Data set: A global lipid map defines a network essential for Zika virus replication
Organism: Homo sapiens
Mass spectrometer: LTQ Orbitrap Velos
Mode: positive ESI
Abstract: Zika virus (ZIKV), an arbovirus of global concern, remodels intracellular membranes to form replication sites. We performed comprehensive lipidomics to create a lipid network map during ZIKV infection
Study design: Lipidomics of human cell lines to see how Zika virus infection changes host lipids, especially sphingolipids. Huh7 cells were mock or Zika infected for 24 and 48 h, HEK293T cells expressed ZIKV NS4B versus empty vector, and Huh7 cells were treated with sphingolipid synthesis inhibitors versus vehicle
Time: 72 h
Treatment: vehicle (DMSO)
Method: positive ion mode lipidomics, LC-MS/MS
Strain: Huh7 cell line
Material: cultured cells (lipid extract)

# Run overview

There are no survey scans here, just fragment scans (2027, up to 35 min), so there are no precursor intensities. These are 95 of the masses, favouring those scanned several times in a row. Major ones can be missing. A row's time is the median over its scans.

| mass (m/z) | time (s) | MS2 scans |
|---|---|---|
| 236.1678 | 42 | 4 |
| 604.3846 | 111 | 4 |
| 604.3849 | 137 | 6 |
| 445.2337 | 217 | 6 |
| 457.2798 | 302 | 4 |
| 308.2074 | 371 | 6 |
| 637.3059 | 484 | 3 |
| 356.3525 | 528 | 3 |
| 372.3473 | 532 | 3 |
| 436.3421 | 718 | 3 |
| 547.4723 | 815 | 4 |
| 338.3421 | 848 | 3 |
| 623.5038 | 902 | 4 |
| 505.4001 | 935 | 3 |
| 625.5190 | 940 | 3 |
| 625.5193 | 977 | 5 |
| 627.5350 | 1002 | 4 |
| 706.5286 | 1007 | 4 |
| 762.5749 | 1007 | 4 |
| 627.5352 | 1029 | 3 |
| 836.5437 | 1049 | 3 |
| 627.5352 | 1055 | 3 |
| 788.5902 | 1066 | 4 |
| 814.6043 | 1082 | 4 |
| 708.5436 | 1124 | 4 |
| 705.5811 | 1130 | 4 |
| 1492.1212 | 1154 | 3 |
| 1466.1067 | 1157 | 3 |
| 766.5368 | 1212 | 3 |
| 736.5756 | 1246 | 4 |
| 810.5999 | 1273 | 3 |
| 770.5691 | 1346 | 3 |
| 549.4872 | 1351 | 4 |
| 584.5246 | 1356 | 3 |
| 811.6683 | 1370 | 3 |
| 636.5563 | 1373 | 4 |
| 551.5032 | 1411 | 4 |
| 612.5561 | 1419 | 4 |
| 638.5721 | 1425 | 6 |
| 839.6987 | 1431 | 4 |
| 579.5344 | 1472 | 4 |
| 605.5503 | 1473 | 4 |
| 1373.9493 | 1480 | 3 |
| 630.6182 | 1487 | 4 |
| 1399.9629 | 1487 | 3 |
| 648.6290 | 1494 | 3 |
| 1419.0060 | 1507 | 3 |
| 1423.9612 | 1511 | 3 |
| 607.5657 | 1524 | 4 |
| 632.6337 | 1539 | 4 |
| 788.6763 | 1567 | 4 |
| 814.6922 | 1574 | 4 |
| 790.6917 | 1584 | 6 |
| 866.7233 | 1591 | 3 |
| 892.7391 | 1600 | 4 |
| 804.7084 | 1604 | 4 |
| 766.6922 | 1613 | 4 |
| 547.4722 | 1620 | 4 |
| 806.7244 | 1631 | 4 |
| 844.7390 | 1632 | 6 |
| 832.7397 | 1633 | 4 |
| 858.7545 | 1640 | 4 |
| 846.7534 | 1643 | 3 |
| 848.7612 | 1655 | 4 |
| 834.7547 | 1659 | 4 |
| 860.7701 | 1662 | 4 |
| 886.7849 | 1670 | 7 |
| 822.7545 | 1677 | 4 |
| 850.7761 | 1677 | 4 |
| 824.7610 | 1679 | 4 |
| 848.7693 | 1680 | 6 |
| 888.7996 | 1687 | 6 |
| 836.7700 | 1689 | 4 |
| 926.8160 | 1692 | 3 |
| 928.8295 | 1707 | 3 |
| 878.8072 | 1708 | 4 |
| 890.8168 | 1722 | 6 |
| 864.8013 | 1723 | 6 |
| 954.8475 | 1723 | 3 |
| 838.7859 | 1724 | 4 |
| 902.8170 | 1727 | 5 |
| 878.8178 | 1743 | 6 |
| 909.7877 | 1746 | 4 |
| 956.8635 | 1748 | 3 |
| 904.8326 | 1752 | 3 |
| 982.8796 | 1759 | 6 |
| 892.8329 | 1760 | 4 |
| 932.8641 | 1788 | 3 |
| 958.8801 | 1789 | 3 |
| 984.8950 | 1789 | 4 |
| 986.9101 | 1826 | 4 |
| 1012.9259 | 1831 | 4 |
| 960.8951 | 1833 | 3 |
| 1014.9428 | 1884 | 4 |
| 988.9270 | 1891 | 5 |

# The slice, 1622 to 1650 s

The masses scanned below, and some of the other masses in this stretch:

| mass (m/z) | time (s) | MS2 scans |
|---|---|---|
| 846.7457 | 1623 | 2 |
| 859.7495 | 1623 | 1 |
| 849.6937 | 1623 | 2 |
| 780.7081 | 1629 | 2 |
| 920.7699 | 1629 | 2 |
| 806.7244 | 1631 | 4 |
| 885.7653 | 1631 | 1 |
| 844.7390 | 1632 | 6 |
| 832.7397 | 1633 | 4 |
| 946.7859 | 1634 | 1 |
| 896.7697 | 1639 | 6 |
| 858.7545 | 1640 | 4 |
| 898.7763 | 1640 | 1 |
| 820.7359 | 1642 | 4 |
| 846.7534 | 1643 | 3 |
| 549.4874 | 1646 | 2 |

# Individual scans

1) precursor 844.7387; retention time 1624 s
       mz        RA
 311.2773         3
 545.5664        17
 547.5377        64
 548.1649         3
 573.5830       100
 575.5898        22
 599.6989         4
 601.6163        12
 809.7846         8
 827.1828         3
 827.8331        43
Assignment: Ion formula probably C53H98NO6+. This scan alone may not settle the call.

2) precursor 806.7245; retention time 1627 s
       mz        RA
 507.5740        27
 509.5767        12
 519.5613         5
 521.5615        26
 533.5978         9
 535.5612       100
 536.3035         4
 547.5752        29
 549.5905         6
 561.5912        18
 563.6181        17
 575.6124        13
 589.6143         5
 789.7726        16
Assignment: Composition C50H96NO6+; not identified further. This scan alone may not settle the call.

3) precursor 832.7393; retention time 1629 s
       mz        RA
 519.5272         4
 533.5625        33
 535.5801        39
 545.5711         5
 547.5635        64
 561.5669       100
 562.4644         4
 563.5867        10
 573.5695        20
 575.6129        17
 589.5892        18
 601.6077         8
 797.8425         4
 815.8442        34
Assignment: Ion formula probably C52H98NO6+.

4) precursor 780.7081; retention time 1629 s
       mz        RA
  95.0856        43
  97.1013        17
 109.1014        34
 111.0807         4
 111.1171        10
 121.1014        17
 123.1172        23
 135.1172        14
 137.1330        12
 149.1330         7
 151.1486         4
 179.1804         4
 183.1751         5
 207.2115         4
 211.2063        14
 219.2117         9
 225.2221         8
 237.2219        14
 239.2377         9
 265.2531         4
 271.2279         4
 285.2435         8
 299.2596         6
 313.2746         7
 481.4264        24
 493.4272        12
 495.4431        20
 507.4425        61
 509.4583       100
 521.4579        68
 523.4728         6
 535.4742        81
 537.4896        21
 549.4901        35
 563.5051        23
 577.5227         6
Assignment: Lipid: TG 45:1 (C48H90O6, [M+NH4]+).
Fragment ions:
m/z 95.0856 C7H11+
m/z 97.1013 C7H13+
m/z 109.1014 C8H13+
m/z 111.0807 C7H11O+
m/z 111.1171 C8H15+
m/z 121.1014 C9H13+
m/z 123.1172 C9H15+
m/z 135.1172 C10H15+
m/z 137.1330 C10H17+
m/z 149.1330 C11H17+
m/z 151.1486 C11H19+
m/z 183.1751 C12H23O+
m/z 211.2063 C14H27O+
m/z 219.2117 C16H27+
m/z 225.2221 C15H29O+
m/z 237.2219 C16H29O+
m/z 239.2377 C16H31O+
m/z 265.2531 C18H33O+
m/z 271.2279 C16H31O3+
m/z 285.2435 C17H33O3+
m/z 299.2596 C18H35O3+
m/z 313.2746 C19H37O3+
m/z 481.4264 C30H57O4+
m/z 493.4272 C31H57O4+
m/z 495.4431 C31H59O4+
m/z 507.4425 C32H59O4+
m/z 509.4583 C32H61O4+
m/z 521.4579 C33H61O4+
m/z 523.4728 C33H63O4+
m/z 535.4742 C34H63O4+
m/z 537.4896 C34H65O4+
m/z 549.4901 C35H65O4+
m/z 563.5051 C36H67O4+

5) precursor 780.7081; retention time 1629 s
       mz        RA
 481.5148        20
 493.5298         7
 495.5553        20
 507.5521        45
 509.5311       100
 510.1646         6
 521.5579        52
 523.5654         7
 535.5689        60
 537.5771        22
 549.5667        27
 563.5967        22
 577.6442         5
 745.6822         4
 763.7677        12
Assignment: Ion formula probably C48H94NO6+. Confidence 0.56.
Fragment ions:
m/z 507.5521 C35H71O+
m/z 509.5311 C34H69O2+

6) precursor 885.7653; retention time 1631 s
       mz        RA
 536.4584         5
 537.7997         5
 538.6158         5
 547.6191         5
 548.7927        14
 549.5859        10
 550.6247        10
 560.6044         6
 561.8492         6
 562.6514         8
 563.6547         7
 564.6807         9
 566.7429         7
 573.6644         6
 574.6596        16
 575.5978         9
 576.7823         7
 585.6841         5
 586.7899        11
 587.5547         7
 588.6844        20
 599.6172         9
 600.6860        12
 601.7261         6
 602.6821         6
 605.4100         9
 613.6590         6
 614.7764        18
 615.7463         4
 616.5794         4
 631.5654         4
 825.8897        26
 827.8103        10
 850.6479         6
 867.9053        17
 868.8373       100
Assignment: Ion formula probably C55H101N2O6+. Another ion of the same compound would help confirm this. Some main peaks are unassigned, so the spectrum may be mixed.

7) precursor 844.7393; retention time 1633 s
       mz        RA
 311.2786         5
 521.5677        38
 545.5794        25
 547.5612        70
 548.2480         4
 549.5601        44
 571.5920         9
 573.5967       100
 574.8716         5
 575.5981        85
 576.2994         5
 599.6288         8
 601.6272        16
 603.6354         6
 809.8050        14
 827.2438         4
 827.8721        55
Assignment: Ion formula probably C53H98NO6+.

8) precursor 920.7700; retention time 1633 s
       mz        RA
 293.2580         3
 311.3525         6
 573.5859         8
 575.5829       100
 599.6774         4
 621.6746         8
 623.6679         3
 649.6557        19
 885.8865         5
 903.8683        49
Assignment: Ion formula probably C59H102NO6+.

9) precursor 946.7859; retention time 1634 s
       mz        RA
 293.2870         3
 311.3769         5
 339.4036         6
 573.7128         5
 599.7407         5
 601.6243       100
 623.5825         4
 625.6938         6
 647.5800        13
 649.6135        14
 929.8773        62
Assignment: Ion formula probably C61H104NO6+.

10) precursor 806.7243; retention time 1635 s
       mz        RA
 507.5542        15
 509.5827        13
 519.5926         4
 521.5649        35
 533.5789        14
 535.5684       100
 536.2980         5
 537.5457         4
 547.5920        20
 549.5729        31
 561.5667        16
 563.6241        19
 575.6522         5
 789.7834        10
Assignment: Composition C50H96NO6+; not identified further. This scan alone may not settle the call.

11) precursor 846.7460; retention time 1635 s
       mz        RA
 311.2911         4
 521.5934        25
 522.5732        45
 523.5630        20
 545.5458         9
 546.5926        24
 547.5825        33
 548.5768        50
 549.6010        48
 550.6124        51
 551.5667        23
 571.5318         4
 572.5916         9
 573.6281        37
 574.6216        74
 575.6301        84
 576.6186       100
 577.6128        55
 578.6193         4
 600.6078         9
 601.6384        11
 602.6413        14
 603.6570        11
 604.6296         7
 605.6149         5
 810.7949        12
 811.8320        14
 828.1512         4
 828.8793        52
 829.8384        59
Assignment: Ion formula probably C53H98NO6+. What was isolated is the M+2 isotope of that ion.

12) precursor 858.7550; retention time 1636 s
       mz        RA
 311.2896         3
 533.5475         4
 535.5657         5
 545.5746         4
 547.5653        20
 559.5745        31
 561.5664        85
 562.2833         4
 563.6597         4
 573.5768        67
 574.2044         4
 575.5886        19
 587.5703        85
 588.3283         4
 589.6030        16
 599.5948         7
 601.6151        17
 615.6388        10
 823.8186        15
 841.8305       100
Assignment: Composition C54H100NO6+; not identified further. This scan alone may not settle the call.

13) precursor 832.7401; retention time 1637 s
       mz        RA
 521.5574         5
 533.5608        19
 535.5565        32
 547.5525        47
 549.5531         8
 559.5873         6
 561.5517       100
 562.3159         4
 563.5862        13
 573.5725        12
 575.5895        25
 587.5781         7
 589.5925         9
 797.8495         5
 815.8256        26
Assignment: Ion formula probably C52H98NO6+.

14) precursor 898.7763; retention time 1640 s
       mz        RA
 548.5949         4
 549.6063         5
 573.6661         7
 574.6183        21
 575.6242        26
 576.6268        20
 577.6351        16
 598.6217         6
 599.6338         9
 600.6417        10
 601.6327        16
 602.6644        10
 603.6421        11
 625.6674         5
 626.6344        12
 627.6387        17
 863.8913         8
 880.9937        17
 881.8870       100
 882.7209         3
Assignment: Ion formula probably C57H102NO6+. What was isolated is the M+2 isotope of that ion.

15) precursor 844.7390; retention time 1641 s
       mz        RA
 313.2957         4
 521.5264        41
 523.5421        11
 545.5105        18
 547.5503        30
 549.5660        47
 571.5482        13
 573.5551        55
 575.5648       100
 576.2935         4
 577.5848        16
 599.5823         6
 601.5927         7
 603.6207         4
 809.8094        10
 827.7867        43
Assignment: Ion formula probably C53H98NO6+.

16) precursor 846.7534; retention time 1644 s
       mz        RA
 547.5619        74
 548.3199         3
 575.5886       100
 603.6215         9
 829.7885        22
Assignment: Composition C53H100NO6+; not identified further. This scan alone may not settle the call.

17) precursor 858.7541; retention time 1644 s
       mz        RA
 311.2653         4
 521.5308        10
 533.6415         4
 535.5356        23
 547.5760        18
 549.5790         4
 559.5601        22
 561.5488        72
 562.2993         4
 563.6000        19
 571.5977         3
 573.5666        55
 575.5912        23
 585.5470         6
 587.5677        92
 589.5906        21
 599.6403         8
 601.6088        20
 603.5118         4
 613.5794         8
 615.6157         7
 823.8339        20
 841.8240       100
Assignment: Composition C54H100NO6+; not identified further. This scan alone may not settle the call.

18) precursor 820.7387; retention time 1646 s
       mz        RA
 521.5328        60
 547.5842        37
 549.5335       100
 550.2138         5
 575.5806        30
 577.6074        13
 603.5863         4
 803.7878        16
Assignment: Composition C51H98NO6+; not identified further. This scan alone may not settle the call.

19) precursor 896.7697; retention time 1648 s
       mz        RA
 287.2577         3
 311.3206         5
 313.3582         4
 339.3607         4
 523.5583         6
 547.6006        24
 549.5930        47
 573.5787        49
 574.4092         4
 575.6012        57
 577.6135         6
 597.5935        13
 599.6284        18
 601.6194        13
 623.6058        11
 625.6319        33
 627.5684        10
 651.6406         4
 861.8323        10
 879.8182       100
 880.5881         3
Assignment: Ion formula probably C57H102NO6+.

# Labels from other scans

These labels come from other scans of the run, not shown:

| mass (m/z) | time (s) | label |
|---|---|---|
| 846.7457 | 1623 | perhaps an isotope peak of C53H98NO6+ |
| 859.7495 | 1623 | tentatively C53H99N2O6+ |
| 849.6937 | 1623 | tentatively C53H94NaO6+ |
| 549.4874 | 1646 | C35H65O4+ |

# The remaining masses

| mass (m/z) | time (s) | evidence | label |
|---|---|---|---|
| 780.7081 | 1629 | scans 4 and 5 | TG 45:1, C48H90O6 [M+NH4]+ |
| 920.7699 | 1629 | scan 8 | tentatively C59H102NO6+ |
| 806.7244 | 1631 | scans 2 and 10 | probably C50H96NO6+ |
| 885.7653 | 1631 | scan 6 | tentatively C55H101N2O6+ (the spectrum may be mixed) |
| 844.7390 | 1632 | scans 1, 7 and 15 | tentatively C53H98NO6+ |
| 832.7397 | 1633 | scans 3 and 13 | tentatively C52H98NO6+ |
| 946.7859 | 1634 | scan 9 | tentatively C61H104NO6+ |
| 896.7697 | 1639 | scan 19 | tentatively C57H102NO6+ |
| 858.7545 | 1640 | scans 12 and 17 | probably C54H100NO6+ |
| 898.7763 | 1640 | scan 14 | perhaps an isotope peak of C57H102NO6+ |
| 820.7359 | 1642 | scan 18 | probably C51H98NO6+ |
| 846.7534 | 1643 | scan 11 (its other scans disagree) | perhaps an isotope peak of C53H98NO6+ |